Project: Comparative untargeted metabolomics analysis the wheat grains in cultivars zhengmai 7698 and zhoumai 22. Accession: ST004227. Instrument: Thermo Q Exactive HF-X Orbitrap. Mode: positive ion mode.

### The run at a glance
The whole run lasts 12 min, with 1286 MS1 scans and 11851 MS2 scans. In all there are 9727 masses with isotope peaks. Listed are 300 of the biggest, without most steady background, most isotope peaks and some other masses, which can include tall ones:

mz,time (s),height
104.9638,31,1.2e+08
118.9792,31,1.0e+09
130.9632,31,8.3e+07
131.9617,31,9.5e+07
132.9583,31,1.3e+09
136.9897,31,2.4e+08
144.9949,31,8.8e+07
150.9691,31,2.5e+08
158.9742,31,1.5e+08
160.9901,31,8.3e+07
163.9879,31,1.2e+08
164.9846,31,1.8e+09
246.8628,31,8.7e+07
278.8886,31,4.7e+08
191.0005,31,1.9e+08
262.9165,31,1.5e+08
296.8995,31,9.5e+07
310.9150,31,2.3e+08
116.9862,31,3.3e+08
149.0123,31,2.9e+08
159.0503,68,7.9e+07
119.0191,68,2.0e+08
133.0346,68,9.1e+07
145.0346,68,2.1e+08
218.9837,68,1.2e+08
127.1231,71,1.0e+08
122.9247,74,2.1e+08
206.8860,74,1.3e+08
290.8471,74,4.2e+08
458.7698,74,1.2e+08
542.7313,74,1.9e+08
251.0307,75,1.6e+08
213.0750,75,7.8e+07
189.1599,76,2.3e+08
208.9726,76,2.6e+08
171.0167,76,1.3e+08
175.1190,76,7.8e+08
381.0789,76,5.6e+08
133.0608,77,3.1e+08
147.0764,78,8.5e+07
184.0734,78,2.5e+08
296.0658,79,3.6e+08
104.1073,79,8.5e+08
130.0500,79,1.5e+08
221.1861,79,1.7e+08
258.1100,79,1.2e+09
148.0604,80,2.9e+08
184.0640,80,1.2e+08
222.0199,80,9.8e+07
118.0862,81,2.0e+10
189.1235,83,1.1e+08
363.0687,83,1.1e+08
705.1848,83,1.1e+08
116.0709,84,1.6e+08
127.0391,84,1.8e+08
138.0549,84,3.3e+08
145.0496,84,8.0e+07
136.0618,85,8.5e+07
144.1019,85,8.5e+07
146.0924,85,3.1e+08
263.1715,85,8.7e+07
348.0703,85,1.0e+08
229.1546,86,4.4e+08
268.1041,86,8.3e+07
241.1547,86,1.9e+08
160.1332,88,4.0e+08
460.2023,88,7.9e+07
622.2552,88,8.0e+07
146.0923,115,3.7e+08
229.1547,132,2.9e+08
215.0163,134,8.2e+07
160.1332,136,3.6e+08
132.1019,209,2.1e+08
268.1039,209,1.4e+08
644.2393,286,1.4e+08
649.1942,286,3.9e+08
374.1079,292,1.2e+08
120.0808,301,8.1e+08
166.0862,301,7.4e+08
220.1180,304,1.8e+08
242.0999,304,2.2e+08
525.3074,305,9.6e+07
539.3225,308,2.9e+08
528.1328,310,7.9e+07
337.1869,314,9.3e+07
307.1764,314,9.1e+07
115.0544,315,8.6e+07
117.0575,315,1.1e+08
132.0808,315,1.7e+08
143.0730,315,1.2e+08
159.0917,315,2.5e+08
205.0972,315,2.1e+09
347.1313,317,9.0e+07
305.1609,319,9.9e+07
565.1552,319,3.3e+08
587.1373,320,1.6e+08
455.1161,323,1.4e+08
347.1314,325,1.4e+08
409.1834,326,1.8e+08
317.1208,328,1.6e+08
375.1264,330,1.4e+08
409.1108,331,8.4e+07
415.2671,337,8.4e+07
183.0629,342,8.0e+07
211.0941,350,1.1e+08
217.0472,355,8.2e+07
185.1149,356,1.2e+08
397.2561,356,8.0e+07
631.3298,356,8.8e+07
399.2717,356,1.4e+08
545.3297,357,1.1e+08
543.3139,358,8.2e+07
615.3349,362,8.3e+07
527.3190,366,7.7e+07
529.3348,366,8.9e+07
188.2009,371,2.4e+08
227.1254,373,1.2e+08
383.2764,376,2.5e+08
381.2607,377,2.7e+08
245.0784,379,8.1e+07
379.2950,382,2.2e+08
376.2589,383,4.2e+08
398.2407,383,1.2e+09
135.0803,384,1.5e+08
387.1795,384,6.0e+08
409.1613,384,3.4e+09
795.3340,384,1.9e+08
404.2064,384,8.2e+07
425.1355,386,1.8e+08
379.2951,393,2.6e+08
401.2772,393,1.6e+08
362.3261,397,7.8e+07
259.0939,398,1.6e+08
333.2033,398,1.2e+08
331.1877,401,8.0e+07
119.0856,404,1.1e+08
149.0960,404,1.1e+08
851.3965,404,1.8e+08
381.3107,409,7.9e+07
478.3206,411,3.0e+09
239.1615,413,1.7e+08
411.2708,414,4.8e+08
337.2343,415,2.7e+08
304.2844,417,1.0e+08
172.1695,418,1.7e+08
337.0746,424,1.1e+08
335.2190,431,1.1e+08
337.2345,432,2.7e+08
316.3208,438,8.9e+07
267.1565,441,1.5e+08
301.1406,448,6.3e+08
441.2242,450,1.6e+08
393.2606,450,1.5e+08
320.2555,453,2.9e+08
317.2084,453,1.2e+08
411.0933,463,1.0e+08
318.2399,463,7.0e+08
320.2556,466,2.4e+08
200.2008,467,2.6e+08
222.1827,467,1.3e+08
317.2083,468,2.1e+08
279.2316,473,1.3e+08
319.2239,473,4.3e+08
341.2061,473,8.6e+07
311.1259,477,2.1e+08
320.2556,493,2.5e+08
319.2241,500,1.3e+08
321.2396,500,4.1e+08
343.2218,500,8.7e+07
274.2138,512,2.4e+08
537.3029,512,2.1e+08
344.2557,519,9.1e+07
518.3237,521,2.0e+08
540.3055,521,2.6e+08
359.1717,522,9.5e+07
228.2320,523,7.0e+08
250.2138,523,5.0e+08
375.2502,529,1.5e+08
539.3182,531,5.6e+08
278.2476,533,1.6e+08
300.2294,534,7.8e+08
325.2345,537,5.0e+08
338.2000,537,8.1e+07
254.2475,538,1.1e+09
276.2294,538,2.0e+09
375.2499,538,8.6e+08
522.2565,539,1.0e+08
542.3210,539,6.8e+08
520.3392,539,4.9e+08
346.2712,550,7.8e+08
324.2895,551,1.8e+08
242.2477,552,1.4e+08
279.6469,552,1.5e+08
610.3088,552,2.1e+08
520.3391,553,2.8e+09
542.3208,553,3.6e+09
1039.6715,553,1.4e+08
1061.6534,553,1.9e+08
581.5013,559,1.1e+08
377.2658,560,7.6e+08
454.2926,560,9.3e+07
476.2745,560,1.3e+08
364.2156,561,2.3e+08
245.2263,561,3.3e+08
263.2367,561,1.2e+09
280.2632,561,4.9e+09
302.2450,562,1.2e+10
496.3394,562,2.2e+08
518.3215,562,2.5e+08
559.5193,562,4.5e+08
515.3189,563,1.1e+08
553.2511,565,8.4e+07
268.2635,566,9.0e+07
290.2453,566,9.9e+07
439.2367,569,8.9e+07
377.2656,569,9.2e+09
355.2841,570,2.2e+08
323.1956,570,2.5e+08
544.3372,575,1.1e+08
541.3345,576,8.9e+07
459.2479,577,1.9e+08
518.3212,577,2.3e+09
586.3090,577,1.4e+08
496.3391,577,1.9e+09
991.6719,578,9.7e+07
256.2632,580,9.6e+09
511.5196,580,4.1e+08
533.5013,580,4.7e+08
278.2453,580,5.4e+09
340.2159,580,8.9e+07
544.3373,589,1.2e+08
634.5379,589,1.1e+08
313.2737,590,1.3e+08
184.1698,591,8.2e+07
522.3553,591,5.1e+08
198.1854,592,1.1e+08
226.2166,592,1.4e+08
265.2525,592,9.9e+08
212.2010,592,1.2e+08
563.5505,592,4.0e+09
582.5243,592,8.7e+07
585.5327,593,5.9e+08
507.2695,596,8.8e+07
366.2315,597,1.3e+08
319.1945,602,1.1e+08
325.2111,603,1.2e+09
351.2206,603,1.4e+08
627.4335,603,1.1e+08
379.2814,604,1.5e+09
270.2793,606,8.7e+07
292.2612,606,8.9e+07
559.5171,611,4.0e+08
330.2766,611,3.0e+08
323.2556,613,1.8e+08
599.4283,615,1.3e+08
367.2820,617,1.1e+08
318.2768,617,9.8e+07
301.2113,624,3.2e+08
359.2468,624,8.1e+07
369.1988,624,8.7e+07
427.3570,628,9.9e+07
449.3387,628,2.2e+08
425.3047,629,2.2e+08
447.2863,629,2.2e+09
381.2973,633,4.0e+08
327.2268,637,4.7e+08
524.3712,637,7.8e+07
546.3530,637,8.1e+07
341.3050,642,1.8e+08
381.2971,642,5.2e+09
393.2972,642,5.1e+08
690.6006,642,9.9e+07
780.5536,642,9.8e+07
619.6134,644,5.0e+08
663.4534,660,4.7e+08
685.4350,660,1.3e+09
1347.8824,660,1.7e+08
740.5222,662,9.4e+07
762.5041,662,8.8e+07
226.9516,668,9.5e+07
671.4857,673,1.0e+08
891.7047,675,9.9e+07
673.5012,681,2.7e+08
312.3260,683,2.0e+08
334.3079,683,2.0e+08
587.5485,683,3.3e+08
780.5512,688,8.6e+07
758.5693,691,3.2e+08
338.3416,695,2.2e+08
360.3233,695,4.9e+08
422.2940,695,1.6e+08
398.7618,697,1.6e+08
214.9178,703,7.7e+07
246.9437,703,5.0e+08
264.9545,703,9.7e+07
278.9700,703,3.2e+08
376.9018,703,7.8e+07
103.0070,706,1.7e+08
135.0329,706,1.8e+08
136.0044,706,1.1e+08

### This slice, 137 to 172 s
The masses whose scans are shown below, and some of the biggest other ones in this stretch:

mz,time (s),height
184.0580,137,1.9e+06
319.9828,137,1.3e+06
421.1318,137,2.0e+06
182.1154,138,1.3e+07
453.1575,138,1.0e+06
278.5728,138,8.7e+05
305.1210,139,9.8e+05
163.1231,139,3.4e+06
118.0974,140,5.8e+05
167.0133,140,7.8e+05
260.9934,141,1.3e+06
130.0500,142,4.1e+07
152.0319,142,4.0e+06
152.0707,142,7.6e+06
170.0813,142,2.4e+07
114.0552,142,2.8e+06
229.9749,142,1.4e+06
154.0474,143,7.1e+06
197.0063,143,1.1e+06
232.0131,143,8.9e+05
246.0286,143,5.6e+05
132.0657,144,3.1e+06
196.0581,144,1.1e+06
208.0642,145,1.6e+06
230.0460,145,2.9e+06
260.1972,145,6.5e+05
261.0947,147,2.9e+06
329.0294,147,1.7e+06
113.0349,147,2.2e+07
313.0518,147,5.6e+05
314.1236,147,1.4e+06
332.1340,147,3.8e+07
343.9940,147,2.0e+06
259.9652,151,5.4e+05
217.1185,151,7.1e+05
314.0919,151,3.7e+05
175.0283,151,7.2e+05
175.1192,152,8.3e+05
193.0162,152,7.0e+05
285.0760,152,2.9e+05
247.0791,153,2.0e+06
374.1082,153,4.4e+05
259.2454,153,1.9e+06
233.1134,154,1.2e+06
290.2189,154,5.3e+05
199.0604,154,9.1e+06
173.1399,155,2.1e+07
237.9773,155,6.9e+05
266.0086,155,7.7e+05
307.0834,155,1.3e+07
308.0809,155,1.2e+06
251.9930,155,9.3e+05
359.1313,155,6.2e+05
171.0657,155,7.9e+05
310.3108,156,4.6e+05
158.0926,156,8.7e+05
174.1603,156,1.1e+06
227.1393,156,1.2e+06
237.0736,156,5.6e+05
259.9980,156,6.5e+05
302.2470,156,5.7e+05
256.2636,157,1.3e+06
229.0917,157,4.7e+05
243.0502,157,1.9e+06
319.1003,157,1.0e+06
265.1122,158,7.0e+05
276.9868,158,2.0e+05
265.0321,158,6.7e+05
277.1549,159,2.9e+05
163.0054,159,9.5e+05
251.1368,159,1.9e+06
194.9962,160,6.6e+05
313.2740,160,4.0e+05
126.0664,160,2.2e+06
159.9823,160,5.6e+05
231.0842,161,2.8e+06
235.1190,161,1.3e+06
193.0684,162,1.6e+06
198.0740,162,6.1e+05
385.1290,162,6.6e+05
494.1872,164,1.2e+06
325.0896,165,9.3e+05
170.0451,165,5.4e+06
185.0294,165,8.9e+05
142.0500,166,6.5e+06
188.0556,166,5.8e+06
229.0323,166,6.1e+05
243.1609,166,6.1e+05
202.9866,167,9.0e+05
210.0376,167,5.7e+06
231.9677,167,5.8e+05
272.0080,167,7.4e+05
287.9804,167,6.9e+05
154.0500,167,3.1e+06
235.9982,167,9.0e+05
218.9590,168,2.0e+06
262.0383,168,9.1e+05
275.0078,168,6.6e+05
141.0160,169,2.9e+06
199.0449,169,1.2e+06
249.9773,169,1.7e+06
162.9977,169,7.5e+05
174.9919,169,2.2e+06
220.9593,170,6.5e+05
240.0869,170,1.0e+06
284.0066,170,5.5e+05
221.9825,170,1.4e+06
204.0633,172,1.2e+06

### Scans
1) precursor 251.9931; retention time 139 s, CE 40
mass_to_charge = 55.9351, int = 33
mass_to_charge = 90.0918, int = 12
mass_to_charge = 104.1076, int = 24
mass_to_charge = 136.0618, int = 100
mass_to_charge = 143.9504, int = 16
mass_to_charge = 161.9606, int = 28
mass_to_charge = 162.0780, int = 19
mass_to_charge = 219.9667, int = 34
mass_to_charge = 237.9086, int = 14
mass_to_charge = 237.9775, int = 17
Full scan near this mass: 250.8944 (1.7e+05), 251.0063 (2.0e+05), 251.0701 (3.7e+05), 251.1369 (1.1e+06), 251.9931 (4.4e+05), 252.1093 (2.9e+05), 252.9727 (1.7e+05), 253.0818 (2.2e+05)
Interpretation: Likely inorganic or metal-containing ion. The spectrum may be mixed.

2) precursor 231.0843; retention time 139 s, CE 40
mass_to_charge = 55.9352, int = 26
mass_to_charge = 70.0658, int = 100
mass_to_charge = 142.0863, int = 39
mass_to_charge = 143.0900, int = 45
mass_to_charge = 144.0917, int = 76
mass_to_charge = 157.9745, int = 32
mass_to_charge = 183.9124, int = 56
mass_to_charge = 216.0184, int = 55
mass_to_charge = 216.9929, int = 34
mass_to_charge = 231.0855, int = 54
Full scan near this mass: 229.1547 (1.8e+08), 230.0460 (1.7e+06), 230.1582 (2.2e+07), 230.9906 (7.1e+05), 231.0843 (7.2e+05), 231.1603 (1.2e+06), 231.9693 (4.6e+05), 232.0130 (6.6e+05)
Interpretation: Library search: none. No formula scored well. By mass alone: 70.0658 C4H8N+. The spectrum may be mixed.

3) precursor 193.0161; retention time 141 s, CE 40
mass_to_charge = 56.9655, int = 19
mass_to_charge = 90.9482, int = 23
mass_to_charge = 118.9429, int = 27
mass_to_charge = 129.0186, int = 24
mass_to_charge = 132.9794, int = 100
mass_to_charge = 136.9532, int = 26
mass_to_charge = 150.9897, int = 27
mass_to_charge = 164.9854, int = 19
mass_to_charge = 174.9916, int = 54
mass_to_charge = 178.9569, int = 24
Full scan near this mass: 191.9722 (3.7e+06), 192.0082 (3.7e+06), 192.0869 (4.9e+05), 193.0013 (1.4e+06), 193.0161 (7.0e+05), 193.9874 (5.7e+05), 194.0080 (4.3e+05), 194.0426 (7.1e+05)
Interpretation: Likely inorganic or metal-containing ion. The spectrum may be mixed.

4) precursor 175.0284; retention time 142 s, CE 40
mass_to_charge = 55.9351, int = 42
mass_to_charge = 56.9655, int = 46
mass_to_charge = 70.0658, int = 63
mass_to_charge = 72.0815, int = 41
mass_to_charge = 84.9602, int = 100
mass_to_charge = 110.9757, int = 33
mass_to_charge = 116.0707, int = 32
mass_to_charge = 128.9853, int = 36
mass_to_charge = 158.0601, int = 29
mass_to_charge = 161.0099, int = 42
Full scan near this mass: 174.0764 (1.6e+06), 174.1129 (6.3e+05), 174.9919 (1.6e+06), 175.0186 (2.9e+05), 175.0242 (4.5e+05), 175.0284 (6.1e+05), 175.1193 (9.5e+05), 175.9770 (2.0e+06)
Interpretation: Likely inorganic or metal-containing ion. This scan alone may not settle the call. The spectrum may be mixed.

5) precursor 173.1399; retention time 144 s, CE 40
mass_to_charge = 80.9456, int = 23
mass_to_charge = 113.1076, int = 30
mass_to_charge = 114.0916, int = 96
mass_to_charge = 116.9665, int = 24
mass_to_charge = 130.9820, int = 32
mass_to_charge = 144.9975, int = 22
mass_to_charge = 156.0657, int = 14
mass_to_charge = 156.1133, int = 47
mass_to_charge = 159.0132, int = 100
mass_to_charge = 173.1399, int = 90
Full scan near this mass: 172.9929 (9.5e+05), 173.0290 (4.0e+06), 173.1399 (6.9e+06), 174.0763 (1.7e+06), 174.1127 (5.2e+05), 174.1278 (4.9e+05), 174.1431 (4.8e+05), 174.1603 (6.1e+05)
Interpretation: Ion formula C7H17N4O+; adduct and structure open.

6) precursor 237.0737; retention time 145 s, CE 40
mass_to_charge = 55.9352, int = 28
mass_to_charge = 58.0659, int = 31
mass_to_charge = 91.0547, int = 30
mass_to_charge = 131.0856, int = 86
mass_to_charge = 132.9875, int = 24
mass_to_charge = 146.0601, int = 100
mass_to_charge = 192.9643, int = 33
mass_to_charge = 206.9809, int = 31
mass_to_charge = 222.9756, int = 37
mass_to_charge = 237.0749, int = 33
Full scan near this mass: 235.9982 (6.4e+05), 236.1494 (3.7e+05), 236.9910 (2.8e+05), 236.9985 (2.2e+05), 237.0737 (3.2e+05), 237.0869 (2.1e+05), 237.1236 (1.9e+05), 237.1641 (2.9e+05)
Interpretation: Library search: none. No formula scored well. By mass alone: 91.0547 C7H7+, 58.0659 C3H8N+. The spectrum may be mixed.

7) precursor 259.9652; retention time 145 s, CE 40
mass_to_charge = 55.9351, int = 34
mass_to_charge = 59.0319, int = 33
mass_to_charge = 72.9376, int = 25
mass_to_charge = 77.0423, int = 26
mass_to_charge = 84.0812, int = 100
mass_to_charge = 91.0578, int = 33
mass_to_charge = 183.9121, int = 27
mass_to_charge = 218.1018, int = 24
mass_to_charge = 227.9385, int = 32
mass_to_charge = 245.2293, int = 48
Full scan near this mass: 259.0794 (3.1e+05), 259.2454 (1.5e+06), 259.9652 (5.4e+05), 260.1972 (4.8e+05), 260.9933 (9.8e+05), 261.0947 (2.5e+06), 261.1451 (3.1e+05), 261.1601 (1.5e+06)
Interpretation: Reads as iron adduct ion (FeC4H12O7S+). The spectrum may be mixed.

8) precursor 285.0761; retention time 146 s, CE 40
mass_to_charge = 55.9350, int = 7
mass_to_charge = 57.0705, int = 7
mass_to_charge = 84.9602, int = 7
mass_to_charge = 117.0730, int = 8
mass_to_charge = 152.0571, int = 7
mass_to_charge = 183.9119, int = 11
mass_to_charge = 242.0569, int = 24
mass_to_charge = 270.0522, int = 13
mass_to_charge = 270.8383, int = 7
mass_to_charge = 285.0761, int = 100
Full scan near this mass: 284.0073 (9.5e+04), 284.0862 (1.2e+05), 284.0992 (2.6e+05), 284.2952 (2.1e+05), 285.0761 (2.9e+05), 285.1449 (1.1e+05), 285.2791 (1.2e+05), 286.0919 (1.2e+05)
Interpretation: Ion formula probably C16H13O5+.

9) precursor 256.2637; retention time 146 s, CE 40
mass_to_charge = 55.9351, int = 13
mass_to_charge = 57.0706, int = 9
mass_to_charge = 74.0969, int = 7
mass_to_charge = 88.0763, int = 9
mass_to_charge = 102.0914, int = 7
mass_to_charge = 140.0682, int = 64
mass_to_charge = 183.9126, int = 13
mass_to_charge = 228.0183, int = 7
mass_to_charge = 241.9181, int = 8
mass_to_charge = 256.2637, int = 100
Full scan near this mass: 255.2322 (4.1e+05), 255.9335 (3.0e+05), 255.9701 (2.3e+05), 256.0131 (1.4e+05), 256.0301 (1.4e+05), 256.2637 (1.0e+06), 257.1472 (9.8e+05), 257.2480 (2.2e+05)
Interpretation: C16H34NO+; most likely C16H33NO as [M+H]+. No structure assigned.

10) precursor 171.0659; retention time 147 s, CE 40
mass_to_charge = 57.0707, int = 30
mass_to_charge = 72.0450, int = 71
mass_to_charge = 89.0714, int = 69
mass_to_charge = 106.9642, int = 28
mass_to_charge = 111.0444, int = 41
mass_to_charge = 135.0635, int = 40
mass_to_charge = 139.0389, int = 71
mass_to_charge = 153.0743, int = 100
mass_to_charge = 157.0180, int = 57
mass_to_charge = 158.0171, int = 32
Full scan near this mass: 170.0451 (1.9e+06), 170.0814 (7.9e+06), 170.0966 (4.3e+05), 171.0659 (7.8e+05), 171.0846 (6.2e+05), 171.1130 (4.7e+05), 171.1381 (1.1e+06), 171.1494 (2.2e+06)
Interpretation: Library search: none. No formula scored well. Losses from the precursor: C2H4O2 to 111.0444. By mass alone: 111.0444 C6H7O2+, 89.0714 C3H9N2O+, 57.0707 C4H9+. The spectrum may be mixed.

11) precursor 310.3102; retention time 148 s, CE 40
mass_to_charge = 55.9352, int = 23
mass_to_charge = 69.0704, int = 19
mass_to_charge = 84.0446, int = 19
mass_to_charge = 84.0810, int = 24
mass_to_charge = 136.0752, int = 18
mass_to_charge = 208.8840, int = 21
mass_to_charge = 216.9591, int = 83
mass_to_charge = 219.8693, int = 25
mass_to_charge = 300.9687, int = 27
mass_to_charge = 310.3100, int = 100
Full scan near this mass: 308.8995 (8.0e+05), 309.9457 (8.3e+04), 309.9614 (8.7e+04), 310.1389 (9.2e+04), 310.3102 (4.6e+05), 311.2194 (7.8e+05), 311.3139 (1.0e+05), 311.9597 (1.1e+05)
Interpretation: Ion formula probably C20H40NO+. The call may need more than this one scan.

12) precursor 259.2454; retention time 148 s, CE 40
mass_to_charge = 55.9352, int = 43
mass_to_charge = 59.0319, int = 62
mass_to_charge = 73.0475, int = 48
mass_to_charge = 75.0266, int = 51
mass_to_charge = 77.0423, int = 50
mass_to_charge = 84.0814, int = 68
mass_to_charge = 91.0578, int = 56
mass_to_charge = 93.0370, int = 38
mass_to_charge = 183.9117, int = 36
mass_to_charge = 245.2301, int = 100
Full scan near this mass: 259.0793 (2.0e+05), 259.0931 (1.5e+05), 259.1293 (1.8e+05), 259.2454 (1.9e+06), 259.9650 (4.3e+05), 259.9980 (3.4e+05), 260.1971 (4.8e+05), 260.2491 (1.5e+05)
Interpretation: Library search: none. No formula scored well.

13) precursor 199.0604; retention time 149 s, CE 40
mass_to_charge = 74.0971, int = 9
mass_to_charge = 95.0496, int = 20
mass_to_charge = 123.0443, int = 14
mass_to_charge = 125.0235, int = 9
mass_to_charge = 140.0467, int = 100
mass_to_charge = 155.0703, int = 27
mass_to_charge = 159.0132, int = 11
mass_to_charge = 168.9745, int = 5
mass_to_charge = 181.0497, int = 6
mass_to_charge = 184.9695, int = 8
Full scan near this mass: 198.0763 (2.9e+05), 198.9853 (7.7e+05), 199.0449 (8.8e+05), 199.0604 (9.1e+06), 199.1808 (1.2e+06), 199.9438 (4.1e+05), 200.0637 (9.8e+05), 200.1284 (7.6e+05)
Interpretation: Tentative: Syringic acid (C9H10O5, [M+H]+), COc1cc(C(=O)O)cc(OC)c1O, or a close isomer.
Peak assignments: 95.0496 = C6H7O+; 123.0443 = C7H7O2+; 125.0235 = C6H5O3+; 140.0467 = C7H8O3+•; 155.0703 = C8H11O3+; 181.0497 = C9H9O4+

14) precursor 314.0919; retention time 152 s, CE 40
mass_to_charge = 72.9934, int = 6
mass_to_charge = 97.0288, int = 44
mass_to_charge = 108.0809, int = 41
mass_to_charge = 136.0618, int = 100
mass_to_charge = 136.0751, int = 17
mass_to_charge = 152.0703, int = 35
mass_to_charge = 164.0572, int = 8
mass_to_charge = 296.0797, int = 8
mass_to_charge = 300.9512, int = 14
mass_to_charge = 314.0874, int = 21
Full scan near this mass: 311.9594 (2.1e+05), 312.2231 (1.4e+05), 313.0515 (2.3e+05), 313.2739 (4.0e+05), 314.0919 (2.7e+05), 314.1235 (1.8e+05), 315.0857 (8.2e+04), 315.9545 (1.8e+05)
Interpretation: Ion formula probably C11H16N5O4S+.
Candidates for C11H15N5O4S [M+H]+, with the chance of each: 5'-Deoxy-5'-(methylsulfinyl)adenosine, C[S+]([O-])CC1OC(n2cnc3c(N)ncnc32)C(O)C1O, p=0.24; other, p=0.76
Peak assignments: 97.0288 = C5H5O2+; 108.0809 = C7H10N+; 152.0703 = C8H10NO2+; 164.0572 = C6H6N5O+

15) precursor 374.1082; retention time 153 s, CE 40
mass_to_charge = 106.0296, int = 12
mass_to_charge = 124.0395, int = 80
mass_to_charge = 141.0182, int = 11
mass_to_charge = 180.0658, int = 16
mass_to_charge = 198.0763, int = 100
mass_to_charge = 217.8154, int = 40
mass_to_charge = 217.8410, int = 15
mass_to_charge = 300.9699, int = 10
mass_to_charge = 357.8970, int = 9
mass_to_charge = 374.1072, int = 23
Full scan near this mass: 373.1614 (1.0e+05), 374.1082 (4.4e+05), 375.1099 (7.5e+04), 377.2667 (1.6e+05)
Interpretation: C15H20NO10+; most likely C15H19NO10 as [M+H]+. No structure assigned. Class: Organooxygen compounds.
Candidates for C15H19NO10 [M+H]+, with the chance of each: O=C(OCC(O)COC1OC(C(=O)O)C(O)C(O)C1O)c1cccnc1 (in silico), p=0.15; O=C(OCC(CO)OC1OC(C(=O)O)C(O)C(O)C1O)c1cccnc1 (in silico), p=0.06; other, p=0.79
Peak assignments: 106.0296 = C6H4NO+; 124.0395 = C6H6NO2+; 141.0182 = C6H5O4+; 180.0658 = C9H10NO3+; 198.0763 = C9H12NO4+; 374.1072 = C15H20NO10+ (precursor)

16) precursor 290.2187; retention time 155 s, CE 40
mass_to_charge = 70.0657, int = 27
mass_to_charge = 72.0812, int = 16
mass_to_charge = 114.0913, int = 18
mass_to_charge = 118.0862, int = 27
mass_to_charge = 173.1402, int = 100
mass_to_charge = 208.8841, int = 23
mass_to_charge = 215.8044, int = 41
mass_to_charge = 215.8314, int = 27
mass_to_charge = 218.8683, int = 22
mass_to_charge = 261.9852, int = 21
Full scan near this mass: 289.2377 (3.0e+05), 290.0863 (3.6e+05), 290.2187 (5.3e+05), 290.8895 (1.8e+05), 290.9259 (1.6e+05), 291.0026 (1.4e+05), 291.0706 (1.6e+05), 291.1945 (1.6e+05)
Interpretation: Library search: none. No formula scored well. By mass alone: 173.1402 C7H17N4O+, 114.0913 C6H12NO+, 72.0812 C4H10N+, 70.0657 C4H8N+. The spectrum may be mixed.

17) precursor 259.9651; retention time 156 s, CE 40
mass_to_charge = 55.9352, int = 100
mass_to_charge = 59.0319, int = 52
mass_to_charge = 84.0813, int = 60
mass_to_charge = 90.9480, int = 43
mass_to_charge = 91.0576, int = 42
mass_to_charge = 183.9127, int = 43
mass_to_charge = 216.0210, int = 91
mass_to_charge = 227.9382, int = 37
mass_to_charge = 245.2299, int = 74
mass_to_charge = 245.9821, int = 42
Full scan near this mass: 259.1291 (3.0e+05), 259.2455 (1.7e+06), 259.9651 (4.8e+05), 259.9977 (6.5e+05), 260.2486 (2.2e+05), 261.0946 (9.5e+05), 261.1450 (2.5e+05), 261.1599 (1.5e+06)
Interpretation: Reads as iron adduct ion (FeC4H12O7S+). The spectrum may be mixed.

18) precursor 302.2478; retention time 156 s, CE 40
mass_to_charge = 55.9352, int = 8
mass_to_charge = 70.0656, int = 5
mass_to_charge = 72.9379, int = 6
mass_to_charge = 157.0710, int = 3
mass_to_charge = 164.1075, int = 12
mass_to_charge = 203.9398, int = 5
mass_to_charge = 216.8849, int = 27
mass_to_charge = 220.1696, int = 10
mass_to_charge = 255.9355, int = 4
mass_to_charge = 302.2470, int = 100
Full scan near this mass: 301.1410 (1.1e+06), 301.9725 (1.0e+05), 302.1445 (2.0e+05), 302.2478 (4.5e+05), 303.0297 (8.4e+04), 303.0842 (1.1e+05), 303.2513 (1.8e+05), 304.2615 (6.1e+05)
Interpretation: Ion formula probably C20H32NO+.

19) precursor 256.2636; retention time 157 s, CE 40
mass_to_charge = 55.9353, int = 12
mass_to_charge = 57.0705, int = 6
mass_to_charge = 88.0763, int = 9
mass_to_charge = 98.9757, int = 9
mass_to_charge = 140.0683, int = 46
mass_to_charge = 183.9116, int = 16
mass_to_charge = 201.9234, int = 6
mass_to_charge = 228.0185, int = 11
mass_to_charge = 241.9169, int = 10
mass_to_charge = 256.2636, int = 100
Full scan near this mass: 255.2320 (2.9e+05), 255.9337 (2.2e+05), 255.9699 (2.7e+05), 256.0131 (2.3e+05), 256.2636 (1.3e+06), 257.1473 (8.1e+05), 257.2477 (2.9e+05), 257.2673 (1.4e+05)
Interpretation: C16H34NO+; most likely C16H33NO as [M+H]+. No structure assigned.

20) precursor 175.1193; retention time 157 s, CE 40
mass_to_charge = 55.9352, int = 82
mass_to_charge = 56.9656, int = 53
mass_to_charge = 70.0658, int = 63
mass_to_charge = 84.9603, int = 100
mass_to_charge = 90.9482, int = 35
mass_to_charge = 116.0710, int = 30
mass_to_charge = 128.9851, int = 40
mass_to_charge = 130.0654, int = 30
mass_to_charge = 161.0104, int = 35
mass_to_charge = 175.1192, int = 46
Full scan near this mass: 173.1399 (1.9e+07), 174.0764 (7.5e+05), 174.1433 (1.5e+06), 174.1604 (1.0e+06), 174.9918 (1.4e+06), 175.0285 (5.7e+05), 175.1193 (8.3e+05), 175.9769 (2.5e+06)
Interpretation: Ion formula probably C6H15N4O2+. Some main peaks are unassigned, so the spectrum may be mixed. The spectrum may be mixed.

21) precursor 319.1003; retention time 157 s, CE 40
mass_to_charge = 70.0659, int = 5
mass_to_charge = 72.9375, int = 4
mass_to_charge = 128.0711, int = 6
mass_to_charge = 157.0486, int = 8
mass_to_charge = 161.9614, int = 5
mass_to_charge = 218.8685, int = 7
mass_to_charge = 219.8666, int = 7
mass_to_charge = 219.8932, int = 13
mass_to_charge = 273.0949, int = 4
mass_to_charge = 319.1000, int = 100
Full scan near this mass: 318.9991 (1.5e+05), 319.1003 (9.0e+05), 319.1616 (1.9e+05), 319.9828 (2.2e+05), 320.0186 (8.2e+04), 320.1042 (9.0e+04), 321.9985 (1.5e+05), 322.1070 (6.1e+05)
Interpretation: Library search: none. No formula scored well. Losses from the precursor: CH2O2 to 273.0949, C6H10O5 to 157.0486. By mass alone: 128.0711 C6H10NO2+, 70.0659 C4H8N+.

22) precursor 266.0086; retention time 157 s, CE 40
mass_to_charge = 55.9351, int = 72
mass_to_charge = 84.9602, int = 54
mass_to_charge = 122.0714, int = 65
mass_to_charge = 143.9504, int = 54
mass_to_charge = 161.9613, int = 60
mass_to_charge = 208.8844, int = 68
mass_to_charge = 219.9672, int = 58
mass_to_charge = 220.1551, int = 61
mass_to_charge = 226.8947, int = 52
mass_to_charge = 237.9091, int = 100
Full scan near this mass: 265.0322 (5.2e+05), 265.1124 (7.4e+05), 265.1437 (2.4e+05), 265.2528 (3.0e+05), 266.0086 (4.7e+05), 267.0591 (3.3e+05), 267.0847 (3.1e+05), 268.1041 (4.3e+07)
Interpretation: Likely inorganic or metal-containing ion. The spectrum may be mixed.

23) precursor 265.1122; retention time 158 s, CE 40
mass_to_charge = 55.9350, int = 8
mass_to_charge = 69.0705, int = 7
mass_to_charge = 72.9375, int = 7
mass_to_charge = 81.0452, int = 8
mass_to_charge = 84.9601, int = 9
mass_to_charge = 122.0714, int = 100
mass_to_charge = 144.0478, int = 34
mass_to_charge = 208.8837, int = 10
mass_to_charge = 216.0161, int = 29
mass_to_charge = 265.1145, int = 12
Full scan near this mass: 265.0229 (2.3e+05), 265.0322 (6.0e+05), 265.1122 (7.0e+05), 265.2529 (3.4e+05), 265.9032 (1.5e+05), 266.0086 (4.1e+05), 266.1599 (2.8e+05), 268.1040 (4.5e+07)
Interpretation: Ion formula probably C12H17N4OS+. Class: Diazines. The spectrum may be mixed.
Peak assignments: 69.0705 = C5H9+; 81.0452 = C4H5N2+; 122.0714 = C6H8N3+; 144.0478 = C6H10NOS+; 265.1145 = C12H17N4OS+ (precursor)

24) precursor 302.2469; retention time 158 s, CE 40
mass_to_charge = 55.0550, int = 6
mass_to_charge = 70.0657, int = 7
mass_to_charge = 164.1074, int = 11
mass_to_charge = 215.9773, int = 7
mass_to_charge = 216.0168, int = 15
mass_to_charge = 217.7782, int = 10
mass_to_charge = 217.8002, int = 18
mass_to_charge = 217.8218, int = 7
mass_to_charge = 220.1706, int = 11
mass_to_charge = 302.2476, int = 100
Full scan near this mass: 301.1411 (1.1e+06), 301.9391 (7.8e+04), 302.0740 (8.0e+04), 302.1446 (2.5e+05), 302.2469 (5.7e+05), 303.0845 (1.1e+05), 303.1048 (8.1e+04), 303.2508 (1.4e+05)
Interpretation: Ion formula probably C20H32NO+. This scan alone may not settle the call.

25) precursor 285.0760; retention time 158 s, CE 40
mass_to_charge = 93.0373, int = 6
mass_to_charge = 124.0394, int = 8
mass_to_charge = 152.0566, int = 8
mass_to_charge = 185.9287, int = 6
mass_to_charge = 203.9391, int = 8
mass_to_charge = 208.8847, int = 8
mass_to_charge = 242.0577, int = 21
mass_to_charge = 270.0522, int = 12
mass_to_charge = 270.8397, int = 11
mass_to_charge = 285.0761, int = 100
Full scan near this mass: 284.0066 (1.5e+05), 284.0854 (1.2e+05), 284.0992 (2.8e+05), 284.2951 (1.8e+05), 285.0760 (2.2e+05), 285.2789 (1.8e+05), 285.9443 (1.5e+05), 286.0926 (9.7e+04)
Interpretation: Ion formula probably C16H13O5+.

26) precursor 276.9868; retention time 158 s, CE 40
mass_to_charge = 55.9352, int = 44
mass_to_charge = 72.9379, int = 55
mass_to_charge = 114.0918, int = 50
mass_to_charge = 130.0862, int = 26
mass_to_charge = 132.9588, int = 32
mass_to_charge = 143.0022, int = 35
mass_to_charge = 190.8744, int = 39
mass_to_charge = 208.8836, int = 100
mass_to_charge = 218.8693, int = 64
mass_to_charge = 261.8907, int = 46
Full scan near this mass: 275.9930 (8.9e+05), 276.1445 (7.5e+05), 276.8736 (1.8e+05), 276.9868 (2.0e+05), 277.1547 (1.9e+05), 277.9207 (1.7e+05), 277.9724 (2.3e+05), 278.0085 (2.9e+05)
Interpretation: Likely inorganic or metal-containing ion. The spectrum may be mixed.

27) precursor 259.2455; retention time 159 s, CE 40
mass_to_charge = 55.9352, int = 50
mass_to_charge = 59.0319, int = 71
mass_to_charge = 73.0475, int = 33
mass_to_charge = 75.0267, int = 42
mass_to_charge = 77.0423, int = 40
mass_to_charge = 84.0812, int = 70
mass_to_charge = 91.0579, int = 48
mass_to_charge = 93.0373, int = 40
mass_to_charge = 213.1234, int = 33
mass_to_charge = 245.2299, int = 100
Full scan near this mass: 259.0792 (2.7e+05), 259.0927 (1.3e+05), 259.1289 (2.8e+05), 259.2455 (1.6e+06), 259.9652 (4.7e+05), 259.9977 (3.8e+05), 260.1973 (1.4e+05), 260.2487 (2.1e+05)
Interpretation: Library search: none. No formula scored well.

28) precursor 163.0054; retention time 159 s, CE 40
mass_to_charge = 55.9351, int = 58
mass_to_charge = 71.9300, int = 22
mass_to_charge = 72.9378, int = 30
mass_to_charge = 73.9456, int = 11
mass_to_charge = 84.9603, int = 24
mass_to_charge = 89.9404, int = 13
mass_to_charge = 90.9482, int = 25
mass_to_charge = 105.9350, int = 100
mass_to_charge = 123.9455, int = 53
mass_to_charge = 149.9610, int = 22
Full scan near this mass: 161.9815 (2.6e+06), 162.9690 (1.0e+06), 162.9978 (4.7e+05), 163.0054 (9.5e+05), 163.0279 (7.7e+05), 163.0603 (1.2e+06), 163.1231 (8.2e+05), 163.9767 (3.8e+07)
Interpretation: Likely inorganic or metal-containing ion. The spectrum may be mixed.

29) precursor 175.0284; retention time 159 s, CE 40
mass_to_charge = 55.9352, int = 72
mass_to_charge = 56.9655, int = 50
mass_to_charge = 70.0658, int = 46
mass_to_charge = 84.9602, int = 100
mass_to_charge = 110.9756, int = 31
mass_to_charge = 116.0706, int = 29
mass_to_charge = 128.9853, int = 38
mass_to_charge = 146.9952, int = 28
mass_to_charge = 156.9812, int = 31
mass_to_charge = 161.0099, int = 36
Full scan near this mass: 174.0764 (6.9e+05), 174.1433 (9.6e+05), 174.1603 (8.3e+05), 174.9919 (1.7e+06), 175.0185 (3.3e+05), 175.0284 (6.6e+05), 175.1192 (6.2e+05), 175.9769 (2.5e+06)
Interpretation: Likely inorganic or metal-containing ion. This scan alone may not settle the call. The spectrum may be mixed.

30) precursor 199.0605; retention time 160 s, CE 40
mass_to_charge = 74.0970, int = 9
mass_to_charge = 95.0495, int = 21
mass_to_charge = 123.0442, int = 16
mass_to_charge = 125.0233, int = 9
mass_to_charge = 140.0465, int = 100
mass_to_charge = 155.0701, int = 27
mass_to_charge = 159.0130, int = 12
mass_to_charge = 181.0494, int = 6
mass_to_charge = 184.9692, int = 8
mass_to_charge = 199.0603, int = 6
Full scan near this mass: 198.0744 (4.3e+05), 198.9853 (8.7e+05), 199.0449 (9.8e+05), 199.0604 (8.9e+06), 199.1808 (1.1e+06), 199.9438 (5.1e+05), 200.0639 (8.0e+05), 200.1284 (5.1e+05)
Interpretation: Level 2: Syringic acid | C9H10O5 | [M+H]+ | COc1cc(C(=O)O)cc(OC)c1O A positional isomer or stereoisomer could give the same spectrum.
Peak assignments: 95.0495 = C6H7O+; 123.0442 = C7H7O2+; 125.0233 = C6H5O3+; 140.0465 = C7H8O3+•; 155.0701 = C8H11O3+; 181.0494 = C9H9O4+; 199.0603 = C9H11O5+ (precursor)

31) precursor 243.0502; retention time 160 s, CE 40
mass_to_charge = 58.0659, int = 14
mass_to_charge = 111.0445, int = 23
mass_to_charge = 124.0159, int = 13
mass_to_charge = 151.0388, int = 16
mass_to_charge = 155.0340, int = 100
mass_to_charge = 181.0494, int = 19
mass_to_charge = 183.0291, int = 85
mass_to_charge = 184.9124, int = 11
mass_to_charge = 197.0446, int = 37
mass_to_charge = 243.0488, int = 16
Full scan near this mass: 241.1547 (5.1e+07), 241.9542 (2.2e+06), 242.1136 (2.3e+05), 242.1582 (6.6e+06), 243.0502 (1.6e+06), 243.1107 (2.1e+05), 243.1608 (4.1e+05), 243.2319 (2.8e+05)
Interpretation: Ion formula C10H11O7+; adduct and structure open.
Peak assignments: 111.0445 = C6H7O2+; 124.0159 = C6H4O3+•; 151.0388 = C8H7O3+; 155.0340 = C7H7O4+; 181.0494 = C9H9O4+; 183.0291 = C8H7O5+; 197.0446 = C9H9O5+; 243.0488 = C10H11O7+ (precursor)

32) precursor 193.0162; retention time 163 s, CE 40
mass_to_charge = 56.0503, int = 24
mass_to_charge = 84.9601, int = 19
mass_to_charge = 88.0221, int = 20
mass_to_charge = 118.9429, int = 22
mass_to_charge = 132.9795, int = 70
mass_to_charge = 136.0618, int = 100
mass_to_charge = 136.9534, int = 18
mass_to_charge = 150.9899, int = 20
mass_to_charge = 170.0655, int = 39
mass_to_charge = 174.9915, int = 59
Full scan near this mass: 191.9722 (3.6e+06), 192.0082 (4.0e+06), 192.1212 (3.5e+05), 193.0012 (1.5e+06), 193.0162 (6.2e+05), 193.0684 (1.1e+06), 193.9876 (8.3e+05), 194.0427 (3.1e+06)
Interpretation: Likely inorganic or metal-containing ion. The spectrum may be mixed.

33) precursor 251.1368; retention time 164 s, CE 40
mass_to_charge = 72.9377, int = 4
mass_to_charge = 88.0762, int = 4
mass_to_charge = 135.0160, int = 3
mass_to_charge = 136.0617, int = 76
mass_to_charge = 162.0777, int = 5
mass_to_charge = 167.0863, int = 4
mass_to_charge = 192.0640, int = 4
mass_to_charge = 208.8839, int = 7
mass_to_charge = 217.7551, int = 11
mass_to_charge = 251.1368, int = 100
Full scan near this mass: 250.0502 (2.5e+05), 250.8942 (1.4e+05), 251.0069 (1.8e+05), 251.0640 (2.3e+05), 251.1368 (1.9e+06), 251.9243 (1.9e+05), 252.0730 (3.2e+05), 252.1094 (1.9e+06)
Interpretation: Ion formula C11H20N2NaO3+; adduct and structure open. This ion alone may not settle the call.
Peak assignments: 88.0762 = C4H10NO+; 135.0160 = C4H4N2NaO2+; 192.0640 = C8H11NNaO3+; 251.1368 = C11H20N2NaO3+ (precursor)

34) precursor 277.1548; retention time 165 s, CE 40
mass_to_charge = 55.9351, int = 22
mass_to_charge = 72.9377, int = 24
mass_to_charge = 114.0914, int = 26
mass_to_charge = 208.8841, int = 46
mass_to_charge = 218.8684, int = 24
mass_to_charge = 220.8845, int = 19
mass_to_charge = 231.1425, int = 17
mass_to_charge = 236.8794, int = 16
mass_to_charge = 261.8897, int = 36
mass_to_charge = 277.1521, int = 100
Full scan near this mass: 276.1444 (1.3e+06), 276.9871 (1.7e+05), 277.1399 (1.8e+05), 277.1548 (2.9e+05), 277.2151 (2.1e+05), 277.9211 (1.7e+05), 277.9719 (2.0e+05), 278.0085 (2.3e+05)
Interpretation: Likely inorganic or metal-containing ion. This scan alone may not settle the call. The spectrum may be mixed.

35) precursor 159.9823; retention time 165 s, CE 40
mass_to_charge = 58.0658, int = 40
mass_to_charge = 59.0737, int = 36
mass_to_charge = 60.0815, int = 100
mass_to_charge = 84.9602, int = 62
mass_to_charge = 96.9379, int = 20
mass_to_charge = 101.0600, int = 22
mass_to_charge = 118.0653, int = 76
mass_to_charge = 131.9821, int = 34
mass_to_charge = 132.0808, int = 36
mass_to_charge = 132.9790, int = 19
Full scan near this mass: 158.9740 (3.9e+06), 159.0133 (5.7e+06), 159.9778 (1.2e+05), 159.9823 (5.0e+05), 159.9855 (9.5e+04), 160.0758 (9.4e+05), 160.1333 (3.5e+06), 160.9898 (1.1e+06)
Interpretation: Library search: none. No formula scored well. The spectrum may be mixed.

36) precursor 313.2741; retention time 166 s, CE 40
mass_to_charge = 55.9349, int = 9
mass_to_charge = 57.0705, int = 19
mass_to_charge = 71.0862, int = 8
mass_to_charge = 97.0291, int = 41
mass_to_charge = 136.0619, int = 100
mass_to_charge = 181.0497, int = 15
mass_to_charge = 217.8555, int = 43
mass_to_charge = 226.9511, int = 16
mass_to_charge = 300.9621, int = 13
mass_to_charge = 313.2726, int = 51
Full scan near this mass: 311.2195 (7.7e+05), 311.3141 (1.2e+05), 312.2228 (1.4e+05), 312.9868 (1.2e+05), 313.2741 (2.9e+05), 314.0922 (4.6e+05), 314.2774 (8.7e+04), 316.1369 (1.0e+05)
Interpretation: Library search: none. No formula scored well. By mass alone: 97.0291 C5H5O2+, 71.0862 C5H11+, 57.0705 C4H9+.

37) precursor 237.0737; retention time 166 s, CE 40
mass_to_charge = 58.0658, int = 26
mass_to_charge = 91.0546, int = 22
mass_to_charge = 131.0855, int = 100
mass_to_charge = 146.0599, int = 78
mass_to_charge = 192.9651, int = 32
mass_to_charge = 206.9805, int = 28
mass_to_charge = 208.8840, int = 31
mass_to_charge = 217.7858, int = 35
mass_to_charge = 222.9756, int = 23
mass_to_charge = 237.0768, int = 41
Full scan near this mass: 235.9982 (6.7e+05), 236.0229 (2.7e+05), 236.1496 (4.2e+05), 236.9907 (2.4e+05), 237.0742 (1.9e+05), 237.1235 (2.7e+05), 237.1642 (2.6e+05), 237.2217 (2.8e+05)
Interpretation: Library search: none. No formula scored well. By mass alone: 91.0546 C7H7+, 58.0658 C3H8N+. The spectrum may be mixed.

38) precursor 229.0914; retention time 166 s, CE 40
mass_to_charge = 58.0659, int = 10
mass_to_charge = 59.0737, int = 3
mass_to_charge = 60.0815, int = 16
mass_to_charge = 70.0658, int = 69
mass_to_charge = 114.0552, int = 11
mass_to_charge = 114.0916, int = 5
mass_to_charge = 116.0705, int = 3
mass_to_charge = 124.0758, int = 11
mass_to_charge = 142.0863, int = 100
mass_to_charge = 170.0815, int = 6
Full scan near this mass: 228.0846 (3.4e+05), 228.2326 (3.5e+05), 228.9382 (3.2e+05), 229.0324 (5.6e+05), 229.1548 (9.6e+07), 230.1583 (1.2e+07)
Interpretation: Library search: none. No formula scored well. By mass alone: 114.0552 C5H8NO2+. The spectrum may be mixed.

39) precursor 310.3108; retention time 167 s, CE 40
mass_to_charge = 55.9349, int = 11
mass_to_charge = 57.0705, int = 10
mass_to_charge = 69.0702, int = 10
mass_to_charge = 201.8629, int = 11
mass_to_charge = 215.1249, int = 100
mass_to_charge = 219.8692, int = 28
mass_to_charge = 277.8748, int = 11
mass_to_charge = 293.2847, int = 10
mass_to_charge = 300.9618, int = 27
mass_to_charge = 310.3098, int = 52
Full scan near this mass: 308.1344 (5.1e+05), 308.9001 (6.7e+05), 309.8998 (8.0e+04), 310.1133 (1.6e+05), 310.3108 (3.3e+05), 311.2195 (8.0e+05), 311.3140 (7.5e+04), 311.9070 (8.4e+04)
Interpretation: Ion formula probably C20H40NO+. This scan alone may not settle the call. Some main peaks are unassigned, so the spectrum may be mixed.

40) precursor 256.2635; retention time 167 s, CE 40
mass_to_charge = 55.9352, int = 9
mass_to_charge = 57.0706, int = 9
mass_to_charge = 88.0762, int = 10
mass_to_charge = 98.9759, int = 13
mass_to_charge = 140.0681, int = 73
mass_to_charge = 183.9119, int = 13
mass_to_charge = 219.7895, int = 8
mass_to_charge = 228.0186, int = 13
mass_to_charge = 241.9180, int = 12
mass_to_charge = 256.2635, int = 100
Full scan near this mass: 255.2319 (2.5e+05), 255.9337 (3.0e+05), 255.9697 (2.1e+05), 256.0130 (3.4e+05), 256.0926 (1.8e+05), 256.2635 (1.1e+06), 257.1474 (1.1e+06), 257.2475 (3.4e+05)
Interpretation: C16H34NO+; most likely C16H33NO as [M+H]+. No structure assigned. Some main peaks are unassigned, so the spectrum may be mixed. The spectrum may be mixed.

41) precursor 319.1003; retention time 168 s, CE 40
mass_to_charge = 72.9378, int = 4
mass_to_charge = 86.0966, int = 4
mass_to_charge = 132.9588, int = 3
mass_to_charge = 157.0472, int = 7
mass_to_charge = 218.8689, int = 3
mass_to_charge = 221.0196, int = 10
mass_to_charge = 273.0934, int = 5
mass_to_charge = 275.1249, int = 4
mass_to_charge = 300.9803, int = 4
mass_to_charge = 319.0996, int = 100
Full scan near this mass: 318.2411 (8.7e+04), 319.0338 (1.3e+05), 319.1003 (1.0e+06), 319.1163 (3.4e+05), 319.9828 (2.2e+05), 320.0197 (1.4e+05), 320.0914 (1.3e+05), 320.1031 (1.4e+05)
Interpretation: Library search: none. No formula scored well. Losses from the precursor: C6H10O5 to 157.0472. By mass alone: 86.0966 C5H12N+.

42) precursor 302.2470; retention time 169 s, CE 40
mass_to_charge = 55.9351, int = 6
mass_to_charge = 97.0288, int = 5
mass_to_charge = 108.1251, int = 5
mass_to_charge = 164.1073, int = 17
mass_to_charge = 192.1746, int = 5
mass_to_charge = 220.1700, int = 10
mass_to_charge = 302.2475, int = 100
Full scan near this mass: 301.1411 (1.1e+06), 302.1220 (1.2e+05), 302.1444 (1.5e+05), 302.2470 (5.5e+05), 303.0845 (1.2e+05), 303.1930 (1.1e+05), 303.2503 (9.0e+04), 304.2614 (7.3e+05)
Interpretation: Ion formula probably C20H32NO+.
Peak assignments: 164.1073 = C10H14NO+; 192.1746 = C13H22N+; 220.1700 = C14H22NO+; 302.2475 = C20H32NO+ (precursor)

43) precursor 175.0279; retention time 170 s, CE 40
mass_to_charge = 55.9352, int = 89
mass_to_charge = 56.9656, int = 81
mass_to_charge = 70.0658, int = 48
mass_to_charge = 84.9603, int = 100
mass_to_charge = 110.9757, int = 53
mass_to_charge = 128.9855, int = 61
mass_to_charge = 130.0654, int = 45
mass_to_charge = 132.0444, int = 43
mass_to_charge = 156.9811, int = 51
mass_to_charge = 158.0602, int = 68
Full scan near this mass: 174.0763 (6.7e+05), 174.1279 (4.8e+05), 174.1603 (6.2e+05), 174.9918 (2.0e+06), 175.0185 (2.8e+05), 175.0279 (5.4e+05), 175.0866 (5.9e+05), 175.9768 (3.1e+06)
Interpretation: Likely inorganic or metal-containing ion. This scan alone may not settle the call. The spectrum may be mixed.

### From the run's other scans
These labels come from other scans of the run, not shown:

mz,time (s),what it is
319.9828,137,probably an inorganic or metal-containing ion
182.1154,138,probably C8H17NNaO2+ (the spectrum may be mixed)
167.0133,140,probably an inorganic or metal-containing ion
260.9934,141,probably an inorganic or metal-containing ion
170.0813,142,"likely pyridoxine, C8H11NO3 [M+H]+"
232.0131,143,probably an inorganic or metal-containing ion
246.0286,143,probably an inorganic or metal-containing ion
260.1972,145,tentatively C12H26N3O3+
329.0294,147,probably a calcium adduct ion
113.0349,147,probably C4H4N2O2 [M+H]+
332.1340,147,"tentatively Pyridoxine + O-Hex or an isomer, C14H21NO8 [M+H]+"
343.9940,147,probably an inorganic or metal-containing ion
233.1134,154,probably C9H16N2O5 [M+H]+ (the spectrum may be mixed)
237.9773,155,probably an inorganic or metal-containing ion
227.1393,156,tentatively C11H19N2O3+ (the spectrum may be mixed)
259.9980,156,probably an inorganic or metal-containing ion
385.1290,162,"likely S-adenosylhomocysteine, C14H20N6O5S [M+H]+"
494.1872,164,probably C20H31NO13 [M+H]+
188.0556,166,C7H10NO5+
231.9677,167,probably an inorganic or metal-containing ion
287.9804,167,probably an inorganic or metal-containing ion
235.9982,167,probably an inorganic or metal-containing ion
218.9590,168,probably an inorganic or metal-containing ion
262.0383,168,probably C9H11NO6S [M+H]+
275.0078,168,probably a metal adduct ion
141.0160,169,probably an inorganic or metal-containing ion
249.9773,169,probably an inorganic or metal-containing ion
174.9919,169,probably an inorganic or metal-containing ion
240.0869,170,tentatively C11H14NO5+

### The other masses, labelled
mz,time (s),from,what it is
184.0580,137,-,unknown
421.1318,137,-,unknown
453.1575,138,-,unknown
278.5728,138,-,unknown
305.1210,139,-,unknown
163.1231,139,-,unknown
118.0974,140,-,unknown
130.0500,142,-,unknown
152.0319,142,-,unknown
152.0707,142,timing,probably [M+H-H2O]+ of the molecule that gives 170.0813 (likely pyridoxine)
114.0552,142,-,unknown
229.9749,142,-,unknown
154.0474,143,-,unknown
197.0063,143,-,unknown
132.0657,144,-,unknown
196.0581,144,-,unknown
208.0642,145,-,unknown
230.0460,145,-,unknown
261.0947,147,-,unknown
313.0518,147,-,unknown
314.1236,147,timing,probably [M+H-H2O]+ of the molecule that gives 332.1340 (tentatively Pyridoxine + O-Hex or an isomer)
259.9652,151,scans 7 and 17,probably an iron adduct ion
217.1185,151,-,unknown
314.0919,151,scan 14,tentatively C11H16N5O4S+
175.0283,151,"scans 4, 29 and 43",probably an inorganic or metal-containing ion
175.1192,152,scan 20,tentatively C6H15N4O2+ (the spectrum may be mixed)
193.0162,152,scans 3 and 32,probably an inorganic or metal-containing ion
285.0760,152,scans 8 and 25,tentatively C16H13O5+
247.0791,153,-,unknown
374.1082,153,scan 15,probably C15H19NO10 [M+H]+
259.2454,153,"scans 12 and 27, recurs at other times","unknown (perhaps background, or a peak's tail)"
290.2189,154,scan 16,unknown
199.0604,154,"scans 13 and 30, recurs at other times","putatively Syringic acid, C9H10O5 [M+H]+ (perhaps background, or a peak's tail)"
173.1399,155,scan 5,probably C7H17N4O+
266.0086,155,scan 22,probably an inorganic or metal-containing ion
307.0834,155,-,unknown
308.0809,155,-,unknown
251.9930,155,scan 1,probably an inorganic or metal-containing ion
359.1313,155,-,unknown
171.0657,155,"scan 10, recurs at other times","unknown (perhaps background, or a peak's tail)"
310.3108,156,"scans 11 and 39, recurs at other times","tentatively C20H40NO+ (perhaps background, or a peak's tail)"
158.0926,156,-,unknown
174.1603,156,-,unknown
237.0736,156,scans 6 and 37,unknown
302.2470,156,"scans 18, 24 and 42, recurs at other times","tentatively C20H32NO+ (perhaps background, or a peak's tail)"
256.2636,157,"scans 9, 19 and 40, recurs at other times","probably C16H33NO [M+H]+ (perhaps background, or a peak's tail)"
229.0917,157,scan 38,unknown
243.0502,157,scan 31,C10H11O7+
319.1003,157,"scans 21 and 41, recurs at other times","unknown (perhaps background, or a peak's tail)"
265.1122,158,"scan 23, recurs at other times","tentatively C12H17N4OS+ (the spectrum may be mixed) (perhaps background, or a peak's tail)"
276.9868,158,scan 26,probably an inorganic or metal-containing ion
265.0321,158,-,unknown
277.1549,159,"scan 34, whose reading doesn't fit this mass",unknown
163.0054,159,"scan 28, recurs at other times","probably an inorganic or metal-containing ion (perhaps background, or a peak's tail)"
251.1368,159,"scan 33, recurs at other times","probably C11H20N2NaO3+ (perhaps background, or a peak's tail)"
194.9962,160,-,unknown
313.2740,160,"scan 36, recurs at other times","unknown (perhaps background, or a peak's tail)"
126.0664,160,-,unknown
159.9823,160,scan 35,unknown
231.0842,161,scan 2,unknown
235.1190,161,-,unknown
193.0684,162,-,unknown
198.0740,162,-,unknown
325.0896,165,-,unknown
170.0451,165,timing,probably [M+H-H2O]+ of the molecule that gives 188.0556 (C7H9NO5)
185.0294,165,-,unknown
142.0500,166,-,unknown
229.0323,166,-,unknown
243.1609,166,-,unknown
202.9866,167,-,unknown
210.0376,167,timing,probably [M+Na]+ of the molecule that gives 188.0556 (C7H9NO5)
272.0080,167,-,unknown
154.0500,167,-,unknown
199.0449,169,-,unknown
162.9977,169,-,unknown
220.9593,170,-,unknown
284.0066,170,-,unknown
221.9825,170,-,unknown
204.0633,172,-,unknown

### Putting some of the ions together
- At 142 s, 2 masses probably come from one molecule, likely pyridoxine (C8H11NO3): 170.0813 [M+H]+ and 152.0707 [M+H-H2O]+.
- At 147 s, 2 masses probably come from one molecule, tentatively Pyridoxine + O-Hex or an isomer (C14H21NO8): 332.1340 [M+H]+ and 314.1236 [M+H-H2O]+.
- At 166 s, 3 masses probably come from one molecule, C7H9NO5: 188.0556 [M+H]+, 210.0376 [M+Na]+ and 170.0451 [M+H-H2O]+.